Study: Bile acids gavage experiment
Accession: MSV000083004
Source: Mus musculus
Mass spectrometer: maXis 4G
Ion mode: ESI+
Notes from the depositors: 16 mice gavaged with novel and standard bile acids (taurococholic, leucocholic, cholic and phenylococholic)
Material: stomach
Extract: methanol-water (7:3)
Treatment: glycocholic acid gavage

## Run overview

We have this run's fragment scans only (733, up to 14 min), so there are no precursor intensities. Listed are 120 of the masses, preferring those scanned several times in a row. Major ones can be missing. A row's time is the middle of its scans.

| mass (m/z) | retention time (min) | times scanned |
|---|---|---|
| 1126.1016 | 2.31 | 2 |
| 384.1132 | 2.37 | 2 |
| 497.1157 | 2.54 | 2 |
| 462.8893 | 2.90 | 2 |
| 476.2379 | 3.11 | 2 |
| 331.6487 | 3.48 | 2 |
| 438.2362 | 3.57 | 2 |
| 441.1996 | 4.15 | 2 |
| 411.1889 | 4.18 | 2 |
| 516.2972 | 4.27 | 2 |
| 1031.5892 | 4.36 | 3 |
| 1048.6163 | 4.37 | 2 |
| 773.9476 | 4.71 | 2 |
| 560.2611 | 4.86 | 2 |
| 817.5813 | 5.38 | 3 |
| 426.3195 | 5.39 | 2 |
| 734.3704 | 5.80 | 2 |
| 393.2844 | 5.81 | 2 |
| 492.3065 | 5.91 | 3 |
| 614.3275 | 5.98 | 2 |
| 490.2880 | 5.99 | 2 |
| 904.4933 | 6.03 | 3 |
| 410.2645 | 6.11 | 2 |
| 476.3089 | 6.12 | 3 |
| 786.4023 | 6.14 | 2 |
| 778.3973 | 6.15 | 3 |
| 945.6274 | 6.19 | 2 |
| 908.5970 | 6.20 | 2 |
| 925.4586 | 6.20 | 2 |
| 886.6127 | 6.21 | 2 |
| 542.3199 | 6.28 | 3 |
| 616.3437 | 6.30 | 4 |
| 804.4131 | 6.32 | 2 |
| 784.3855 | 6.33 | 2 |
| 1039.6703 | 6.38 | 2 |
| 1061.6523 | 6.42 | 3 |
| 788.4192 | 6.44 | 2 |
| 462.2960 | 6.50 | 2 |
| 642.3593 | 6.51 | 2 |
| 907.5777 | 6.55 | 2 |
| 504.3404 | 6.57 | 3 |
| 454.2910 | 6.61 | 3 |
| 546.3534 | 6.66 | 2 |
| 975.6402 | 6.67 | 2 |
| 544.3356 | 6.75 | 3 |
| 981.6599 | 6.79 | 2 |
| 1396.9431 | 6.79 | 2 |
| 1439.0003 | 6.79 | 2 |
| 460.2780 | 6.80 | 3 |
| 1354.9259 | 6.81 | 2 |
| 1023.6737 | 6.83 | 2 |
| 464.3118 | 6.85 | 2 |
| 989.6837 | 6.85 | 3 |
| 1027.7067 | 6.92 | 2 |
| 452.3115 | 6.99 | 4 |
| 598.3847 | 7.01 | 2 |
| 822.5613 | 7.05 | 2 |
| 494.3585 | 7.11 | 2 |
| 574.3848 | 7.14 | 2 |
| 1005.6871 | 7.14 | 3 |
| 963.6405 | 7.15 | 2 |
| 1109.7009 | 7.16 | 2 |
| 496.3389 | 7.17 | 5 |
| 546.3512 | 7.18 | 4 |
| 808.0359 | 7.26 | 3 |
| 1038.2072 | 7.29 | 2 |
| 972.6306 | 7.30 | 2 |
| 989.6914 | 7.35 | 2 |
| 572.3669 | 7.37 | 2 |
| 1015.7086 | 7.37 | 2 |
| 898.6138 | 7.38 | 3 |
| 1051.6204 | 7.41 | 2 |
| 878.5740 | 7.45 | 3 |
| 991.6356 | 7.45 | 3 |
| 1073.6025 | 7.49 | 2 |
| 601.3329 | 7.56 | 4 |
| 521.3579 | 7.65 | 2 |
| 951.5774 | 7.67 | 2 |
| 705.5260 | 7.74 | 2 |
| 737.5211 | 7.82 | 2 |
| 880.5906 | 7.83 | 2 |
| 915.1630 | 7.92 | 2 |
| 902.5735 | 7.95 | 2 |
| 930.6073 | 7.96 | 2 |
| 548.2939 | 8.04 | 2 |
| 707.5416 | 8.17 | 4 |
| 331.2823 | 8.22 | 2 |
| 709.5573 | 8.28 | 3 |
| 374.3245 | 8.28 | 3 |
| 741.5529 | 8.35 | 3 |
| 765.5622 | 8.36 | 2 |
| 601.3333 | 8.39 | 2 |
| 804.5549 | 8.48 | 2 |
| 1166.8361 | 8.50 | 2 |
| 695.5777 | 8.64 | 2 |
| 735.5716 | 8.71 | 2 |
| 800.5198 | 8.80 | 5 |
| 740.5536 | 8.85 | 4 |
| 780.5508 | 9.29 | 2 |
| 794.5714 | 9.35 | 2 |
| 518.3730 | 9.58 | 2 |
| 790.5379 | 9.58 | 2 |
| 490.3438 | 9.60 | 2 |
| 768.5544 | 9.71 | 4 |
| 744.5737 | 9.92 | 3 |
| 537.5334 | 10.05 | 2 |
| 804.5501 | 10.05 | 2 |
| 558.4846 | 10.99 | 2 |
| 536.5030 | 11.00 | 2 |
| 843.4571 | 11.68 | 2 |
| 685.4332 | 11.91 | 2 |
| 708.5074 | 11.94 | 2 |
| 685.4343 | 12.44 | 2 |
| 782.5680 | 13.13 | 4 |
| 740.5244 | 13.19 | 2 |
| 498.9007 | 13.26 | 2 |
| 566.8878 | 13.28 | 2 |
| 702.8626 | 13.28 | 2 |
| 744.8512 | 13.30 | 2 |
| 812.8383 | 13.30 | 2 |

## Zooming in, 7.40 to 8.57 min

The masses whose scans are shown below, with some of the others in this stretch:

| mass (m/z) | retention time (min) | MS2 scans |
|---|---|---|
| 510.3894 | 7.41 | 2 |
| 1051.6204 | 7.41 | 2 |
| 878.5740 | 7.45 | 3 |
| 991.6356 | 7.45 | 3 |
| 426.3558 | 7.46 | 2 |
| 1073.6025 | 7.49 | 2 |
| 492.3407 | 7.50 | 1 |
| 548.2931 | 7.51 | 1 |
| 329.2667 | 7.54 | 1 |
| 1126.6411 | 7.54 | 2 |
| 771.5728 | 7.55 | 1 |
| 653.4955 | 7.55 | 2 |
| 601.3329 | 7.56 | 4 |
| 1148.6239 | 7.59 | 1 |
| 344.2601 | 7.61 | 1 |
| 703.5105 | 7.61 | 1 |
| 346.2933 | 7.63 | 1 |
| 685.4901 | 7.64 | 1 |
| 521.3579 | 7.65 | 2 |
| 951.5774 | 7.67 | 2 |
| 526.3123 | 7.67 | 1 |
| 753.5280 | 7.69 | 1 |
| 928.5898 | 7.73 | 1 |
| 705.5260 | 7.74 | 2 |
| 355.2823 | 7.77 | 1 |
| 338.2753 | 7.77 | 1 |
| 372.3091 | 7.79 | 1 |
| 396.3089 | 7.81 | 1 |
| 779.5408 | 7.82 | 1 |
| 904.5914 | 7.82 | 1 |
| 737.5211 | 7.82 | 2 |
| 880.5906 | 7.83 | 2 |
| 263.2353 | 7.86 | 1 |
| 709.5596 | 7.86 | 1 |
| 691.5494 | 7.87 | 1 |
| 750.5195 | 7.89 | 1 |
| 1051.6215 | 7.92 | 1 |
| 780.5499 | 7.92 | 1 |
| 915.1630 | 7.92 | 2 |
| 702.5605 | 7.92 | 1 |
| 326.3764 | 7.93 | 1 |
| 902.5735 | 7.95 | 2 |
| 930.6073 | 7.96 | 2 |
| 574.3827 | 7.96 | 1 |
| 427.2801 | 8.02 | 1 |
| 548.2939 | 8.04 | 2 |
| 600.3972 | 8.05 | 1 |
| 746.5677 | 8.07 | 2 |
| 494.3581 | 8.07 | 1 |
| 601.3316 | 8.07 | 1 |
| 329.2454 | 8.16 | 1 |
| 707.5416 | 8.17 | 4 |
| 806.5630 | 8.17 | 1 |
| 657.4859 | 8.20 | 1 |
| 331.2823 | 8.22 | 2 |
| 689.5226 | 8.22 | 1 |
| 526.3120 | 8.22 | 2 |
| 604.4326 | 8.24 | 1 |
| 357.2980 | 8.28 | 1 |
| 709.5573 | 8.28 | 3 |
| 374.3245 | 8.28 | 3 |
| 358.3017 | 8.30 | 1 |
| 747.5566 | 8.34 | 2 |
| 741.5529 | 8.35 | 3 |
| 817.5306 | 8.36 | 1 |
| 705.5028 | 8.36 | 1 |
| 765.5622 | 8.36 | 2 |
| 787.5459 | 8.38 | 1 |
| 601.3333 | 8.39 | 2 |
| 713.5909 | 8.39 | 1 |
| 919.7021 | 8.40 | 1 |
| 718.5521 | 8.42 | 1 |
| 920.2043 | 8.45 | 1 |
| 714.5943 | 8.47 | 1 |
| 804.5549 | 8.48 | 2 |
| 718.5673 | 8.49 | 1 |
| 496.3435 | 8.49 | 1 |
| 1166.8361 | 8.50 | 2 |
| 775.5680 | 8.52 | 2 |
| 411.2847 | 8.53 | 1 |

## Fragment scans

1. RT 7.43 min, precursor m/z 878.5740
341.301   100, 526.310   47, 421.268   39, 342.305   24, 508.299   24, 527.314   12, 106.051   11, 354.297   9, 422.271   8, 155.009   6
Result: Tentative composition C45H85NO13P+. A better scan would help confirm this.

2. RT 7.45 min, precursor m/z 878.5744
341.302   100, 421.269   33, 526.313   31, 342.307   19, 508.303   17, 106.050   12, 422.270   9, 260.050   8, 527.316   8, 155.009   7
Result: Tentative composition C45H85NO13P+. A better scan would help confirm this.

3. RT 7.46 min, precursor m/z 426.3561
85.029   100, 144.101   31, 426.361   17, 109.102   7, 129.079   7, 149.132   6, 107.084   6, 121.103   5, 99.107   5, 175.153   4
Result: Ion formula C25H48NO4+; adduct and structure open. Estimated probability 1.00. Likely class: Fatty Acyls.
Fragment ions:
426.361 = C25H48NO4+ precursor
149.132 = C11H17+
144.101 = C7H14NO2+
109.102 = C8H13+
85.029 = C4H5O2+

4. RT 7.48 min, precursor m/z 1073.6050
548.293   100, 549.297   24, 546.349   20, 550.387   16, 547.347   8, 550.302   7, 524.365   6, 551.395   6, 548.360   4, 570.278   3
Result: Tentative composition C48H96N2NaO18P2+. Another ion of the same compound would help confirm this. Much of the strong signal is not assigned to this ion.

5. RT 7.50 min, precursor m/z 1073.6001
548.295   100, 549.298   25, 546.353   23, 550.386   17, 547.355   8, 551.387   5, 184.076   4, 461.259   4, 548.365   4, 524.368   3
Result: Ion formula C48H96N2NaO18P2+; adduct and structure open. Another ion of the same compound would help confirm this. Much of the strong signal is not assigned to this ion.

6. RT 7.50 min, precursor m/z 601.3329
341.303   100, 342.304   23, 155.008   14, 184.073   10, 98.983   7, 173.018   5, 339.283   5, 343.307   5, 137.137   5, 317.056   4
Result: Tentative composition C27H54O12P+. A better scan would help confirm this.

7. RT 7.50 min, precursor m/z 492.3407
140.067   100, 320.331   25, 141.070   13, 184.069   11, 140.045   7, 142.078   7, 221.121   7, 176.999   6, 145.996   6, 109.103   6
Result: Tentative composition C25H51NO6P+. A better scan would help confirm this. Much of the strong signal is not assigned to this ion.

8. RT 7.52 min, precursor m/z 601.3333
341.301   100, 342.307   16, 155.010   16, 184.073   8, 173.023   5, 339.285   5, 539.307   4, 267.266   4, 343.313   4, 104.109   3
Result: Tentative composition C27H54O12P+. A better scan would help confirm this.

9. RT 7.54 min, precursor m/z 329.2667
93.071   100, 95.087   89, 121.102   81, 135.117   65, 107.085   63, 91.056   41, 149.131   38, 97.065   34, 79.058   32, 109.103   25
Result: Ion formula C19H37O4+; adduct and structure open.

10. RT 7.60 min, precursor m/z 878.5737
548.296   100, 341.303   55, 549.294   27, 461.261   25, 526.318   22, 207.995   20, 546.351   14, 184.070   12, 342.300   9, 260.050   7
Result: Likely formula C45H81O13P ([M+NH4]+, ion C45H85NO13P+). A better scan would help confirm this. Estimated probability 0.71.
Fragment ions:
342.300 = C20H40NO3+

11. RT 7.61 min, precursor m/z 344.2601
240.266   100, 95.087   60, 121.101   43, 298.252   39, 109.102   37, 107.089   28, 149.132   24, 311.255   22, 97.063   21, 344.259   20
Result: Ion formula C19H38NO2S+; adduct and structure open. A better scan would help confirm this.

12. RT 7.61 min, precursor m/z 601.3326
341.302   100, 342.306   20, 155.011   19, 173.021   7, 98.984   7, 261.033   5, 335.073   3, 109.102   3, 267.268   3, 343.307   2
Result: Ion formula C27H54O12P+; adduct and structure open.

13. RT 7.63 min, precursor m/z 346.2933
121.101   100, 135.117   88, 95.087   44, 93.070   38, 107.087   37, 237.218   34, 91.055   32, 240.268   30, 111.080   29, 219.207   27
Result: Ion formula C19H40NO4+; adduct and structure open. Estimated probability 1.00. Likely class: Glycerolipids.
Fragment ions:
240.268 = C16H34N+
135.117 = C10H15+
121.101 = C9H13+
111.080 = C7H11O+
93.070 = C7H9+
91.055 = C7H7+

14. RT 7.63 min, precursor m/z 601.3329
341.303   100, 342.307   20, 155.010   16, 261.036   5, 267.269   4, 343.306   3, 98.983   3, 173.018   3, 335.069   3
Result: Tentative composition C27H54O12P+. A better scan would help confirm this.

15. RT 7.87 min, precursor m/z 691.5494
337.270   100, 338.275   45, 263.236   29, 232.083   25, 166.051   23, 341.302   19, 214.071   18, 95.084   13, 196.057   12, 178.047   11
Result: Tentative composition C42H75O7+. A better scan would help confirm this.

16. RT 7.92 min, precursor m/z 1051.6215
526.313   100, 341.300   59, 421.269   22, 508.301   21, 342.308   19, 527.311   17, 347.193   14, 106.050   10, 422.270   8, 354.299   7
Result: Ion formula C48H97N2O18P2+; adduct and structure open.

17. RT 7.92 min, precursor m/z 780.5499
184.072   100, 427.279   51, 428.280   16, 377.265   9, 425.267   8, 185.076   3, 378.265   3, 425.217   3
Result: [M+H]+ of PC 36:5, C44H78NO8P (rule-based lipid annotation).

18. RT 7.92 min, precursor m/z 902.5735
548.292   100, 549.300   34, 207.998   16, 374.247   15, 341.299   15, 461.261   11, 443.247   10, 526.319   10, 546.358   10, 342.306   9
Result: Tentative composition C47H85NO13P+.

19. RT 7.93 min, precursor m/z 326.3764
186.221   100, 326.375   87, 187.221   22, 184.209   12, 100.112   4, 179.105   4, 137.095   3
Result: Formula candidates: C22H48N+, score 0.70. Under C22H48N+: assigned ions: 186.221 C12H28N+, 100.112 C6H14N+. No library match.

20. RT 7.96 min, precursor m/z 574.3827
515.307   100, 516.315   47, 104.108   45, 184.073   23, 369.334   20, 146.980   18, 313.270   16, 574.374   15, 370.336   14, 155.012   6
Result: Ion formula C28H58NNaO7P+; adduct and structure open.

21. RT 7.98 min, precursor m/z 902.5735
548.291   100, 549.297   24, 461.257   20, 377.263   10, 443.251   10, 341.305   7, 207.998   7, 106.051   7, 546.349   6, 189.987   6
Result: Tentative composition C47H85NO13P+. A better scan would help confirm this.

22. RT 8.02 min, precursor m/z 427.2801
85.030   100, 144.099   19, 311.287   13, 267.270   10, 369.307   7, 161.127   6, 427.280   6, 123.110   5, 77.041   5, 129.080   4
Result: Tentative composition C25H40NaO4+. Another ion of the same compound would help confirm this. Much of the strong signal is not assigned to this ion.

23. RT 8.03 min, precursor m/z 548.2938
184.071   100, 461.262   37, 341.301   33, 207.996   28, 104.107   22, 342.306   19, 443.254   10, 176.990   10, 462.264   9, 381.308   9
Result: Tentative composition C24H48NNaO9P+. Estimated probability 0.58.
Fragment ions:
104.107 = C5H14NO+

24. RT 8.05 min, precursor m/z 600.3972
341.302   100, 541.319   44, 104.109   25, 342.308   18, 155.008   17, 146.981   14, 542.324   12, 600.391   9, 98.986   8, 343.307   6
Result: Ion formula C30H60NNaO7P+; adduct and structure open. A better scan would help confirm this.

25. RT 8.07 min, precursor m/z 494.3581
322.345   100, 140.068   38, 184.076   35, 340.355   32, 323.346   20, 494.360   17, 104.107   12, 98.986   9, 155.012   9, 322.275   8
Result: Ion formula C25H53NO6P+; adduct and structure open. A better scan would help confirm this.

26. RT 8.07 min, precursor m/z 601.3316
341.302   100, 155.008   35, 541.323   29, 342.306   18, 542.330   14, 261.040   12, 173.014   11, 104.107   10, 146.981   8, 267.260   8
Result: Ion formula C27H54O12P+; adduct and structure open. A better scan would help confirm this.

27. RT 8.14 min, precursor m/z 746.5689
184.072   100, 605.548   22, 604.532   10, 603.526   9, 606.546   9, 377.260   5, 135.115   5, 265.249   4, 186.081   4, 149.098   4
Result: Ion formula C41H81NO8P+; adduct and structure open.

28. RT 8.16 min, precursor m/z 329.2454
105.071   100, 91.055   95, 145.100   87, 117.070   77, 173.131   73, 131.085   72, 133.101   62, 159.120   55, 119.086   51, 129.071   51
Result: Ion formula C22H33O2+; adduct and structure open. Estimated probability 1.00.
Fragment ions:
133.101 = C10H13+
131.085 = C10H11+
119.086 = C9H11+
117.070 = C9H9+
105.071 = C8H9+
91.055 = C7H7+

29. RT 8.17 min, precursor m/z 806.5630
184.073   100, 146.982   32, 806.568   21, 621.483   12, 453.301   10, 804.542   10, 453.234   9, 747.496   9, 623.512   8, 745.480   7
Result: Likely formula C46H80NO8P ([M+H]+, ion C46H81NO8P+). Estimated probability 0.89. Likely class: Glycerophospholipids.
Fragment ions:
806.568 = C46H81NO8P+ precursor
747.496 = C43H72O8P+
621.483 = C34H70O7P+

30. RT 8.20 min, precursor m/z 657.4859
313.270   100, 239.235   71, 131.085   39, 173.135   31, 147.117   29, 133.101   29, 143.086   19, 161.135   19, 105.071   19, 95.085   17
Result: Ion formula C44H65O4+; adduct and structure open. A better scan would help confirm this.

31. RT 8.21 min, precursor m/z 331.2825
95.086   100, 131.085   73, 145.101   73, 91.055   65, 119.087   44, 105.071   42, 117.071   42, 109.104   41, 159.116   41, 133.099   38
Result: Ion formula C19H39O4+; adduct and structure open. A better scan would help confirm this.

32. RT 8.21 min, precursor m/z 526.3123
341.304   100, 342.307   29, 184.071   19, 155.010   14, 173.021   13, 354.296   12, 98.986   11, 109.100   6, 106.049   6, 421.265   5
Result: Tentatively the lipid LPS 18:0 (C24H48NO9P, [M+H]+). Estimated probability 0.55.
Fragment ions:
341.304 = C21H41O3+
173.021 = C3H10O6P+

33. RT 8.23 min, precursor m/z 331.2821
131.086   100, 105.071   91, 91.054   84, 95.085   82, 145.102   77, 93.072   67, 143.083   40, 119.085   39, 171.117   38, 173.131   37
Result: Ion formula C19H39O4+; adduct and structure open. A better scan would help confirm this.

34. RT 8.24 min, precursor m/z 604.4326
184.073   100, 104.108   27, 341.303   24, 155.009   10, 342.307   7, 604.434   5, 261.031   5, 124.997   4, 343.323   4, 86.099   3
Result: [M+H]+ of LPC 24:2, C32H62NO7P (rule-based lipid annotation).
Fragment ions:
604.434 = C32H63NO7P+ precursor
104.108 = C5H14NO+

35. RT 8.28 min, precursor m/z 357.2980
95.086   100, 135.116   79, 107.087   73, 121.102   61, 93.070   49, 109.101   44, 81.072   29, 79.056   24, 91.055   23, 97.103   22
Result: Likely formula C21H40O4 ([M+H]+, ion C21H41O4+). Estimated probability 0.95.
Fragment ions:
135.116 = C10H15+
121.102 = C9H13+
109.101 = C8H13+
95.086 = C7H11+
93.070 = C7H9+
91.055 = C7H7+

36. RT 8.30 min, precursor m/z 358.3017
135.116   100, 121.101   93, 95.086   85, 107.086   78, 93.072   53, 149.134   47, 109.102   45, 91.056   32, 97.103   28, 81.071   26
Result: Ion formula C21H41O4+; adduct and structure open. What was isolated is the M+1 isotope of that ion. Estimated probability 0.95.

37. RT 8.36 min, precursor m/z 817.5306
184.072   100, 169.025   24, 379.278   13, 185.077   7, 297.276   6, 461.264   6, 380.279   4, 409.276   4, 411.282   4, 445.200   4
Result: Probably PC 34:5;O3, C42H74NO11P, as [M+NH4]+. Estimated probability 0.76.
Fragment ions:
461.264 = C18H42N2O9P+
169.025 = C6H5N2O4+

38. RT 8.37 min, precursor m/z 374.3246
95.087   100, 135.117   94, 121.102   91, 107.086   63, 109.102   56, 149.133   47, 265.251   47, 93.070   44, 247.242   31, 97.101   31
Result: Comes out with scan 35, and together they fit one molecule, C21H40O4, as [M+H]+ there and [M+NH4]+ here. C21H40O4, seen as [M+NH4]+: MG 18:1.
Fragment ions:
247.242 = C18H31+
149.133 = C11H17+
135.117 = C10H15+
121.102 = C9H13+
109.102 = C8H13+
107.086 = C8H11+
97.101 = C7H13+
95.087 = C7H11+
93.070 = C7H9+

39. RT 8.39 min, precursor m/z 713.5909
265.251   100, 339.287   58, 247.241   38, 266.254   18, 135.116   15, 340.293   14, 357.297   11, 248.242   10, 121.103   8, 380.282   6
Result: Ion formula C42H81O8+; adduct and structure open. A better scan would help confirm this.

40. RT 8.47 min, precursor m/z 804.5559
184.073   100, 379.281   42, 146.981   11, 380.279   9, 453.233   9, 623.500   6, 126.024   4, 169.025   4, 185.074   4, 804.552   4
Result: Likely formula C46H78NO8P ([M+H]+, ion C46H79NO8P+). A better scan would help confirm this. Estimated probability 0.76.
Fragment ions:
804.552 = C46H79NO8P+ precursor
623.500 = C34H72O7P+
380.279 = C22H38NO4+
169.025 = C4H10O5P+

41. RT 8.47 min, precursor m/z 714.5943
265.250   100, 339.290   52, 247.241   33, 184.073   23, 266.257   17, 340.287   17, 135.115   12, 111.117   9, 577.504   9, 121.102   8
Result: Tentative composition C42H81O8+. What was isolated is the M+1 isotope of that ion.

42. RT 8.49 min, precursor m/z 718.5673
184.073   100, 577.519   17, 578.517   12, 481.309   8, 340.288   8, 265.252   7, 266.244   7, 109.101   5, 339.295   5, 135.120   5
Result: Likely formula C40H80NO7P ([M+H]+, ion C40H81NO7P+). Estimated probability 0.91. Likely class: Glycerophospholipids.
Fragment ions:
578.517 = C36H68NO4+
577.519 = C37H69O4+
265.252 = C18H33O+
109.101 = C8H13+

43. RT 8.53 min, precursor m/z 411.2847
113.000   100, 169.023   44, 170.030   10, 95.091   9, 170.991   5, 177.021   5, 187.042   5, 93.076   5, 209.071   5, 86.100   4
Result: Likely formula C20H43O6P ([M+H]+, ion C20H44O6P+). Estimated probability 0.73. Likely class: Glycerophospholipids.
Chance of each structure for C20H43O6P [M+H]+:
mlpa(O-16:0), CCCCCCCCCCCCCCCCOCC(O)COP(=O)(O)OC, p=39%
2,3-dioctoxypropyl methyl hydrogen phosphate, CCCCCCCCOCC(COP(=O)(O)OC)OCCCCCCCC, p=4%
not listed, p=57%
Fragment ions:
113.000 = CH6O4P+

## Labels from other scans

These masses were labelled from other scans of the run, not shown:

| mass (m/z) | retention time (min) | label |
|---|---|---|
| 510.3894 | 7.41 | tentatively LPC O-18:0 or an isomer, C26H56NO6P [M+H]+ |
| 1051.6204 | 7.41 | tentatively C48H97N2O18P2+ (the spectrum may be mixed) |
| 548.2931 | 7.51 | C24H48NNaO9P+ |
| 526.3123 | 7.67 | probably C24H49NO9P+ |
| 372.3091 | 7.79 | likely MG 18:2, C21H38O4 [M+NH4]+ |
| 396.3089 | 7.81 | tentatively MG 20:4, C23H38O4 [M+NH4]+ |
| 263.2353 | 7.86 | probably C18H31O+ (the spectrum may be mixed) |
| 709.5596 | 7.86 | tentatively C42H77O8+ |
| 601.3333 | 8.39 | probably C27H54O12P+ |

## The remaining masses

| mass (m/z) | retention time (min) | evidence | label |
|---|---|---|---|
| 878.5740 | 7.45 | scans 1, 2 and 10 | probably C45H81O13P [M+NH4]+ |
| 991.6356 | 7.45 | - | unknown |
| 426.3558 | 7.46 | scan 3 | C25H48NO4+ |
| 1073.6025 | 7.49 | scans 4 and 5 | tentatively C48H96N2NaO18P2+ (the spectrum may be mixed) |
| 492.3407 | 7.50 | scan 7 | tentatively C25H51NO6P+ (the spectrum may be mixed) |
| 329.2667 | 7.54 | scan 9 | probably C19H37O4+ |
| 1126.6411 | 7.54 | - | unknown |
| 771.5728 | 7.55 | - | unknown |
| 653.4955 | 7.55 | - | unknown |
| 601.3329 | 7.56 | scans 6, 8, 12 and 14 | tentatively C27H54O12P+ |
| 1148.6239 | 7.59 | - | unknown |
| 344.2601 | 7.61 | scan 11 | probably C19H38NO2S+ |
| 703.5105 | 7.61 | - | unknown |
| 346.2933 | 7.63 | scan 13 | C19H40NO4+ |
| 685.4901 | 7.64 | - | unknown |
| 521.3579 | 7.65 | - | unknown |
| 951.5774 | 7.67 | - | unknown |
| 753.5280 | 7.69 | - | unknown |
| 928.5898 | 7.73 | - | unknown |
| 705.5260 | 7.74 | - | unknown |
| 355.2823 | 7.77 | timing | probably [M+H]+ of the molecule that gives 372.3091 (likely MG 18:2) |
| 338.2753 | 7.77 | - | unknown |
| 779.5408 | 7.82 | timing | probably [2M+Na]+ of the molecule that gives 396.3089 (tentatively MG 20:4) |
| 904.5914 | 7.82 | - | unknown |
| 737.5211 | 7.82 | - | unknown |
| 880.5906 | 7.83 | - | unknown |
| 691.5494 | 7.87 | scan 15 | tentatively C42H75O7+ |
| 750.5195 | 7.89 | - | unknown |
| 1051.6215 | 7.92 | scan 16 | probably C48H97N2O18P2+ |
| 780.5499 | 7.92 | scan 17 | PC 36:5, C44H78NO8P [M+H]+ |
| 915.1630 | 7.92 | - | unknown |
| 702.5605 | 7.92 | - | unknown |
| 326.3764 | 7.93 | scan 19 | unknown |
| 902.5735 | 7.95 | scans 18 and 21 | tentatively C47H85NO13P+ |
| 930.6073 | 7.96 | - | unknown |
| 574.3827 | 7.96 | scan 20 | probably C28H58NNaO7P+ |
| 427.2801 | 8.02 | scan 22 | tentatively C25H40NaO4+ (the spectrum may be mixed) |
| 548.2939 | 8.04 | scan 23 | tentatively C24H48NNaO9P+ |
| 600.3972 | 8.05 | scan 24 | probably C30H60NNaO7P+ |
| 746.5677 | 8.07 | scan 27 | probably C41H81NO8P+ |
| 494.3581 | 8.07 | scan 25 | probably C25H53NO6P+ |
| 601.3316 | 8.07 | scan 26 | probably C27H54O12P+ |
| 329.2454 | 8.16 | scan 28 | C22H33O2+ |
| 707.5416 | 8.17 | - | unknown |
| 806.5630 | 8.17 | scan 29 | probably C46H80NO8P [M+H]+ |
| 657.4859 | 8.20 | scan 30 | probably C44H65O4+ |
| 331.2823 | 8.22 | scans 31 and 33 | probably C19H39O4+ |
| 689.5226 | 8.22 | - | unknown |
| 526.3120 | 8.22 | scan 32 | tentatively LPS 18:0, C24H48NO9P [M+H]+ |
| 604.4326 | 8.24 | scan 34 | LPC 24:2, C32H62NO7P [M+H]+ |
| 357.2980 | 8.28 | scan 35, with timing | probably [M+H]+ of the molecule that gives 374.3245 (putatively MG 18:1) |
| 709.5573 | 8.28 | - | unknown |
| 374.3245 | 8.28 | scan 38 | putatively MG 18:1, C21H40O4 [M+NH4]+ |
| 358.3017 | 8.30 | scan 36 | perhaps an isotope peak of C21H41O4+ |
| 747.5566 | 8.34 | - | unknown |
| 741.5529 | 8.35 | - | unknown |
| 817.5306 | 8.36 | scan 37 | likely PC 34:5;O3, C42H74NO11P [M+NH4]+ |
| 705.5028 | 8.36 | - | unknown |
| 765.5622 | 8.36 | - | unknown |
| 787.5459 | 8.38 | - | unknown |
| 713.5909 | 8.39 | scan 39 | probably C42H81O8+ |
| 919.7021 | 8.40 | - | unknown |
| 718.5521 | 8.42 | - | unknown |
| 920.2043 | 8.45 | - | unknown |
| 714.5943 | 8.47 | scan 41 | perhaps an isotope peak of C42H81O8+ |
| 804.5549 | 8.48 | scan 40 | probably C46H78NO8P [M+H]+ |
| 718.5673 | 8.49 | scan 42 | probably C40H80NO7P [M+H]+ |
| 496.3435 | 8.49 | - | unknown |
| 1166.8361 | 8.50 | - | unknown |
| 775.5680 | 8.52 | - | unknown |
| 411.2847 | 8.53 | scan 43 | probably C20H43O6P [M+H]+ |

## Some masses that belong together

- At 7.79 min, 2 masses probably come from one molecule, likely MG 18:2 (C21H38O4): 372.3091 [M+NH4]+ and 355.2823 [M+H]+.
- At 7.81 min, 2 masses probably come from one molecule, tentatively MG 20:4 (C23H38O4): 396.3089 [M+NH4]+ and 779.5408 [2M+Na]+.
- At 8.28 min, 2 masses probably come from one molecule, putatively MG 18:1 (C21H40O4): 374.3245 [M+NH4]+ and 357.2980 [M+H]+.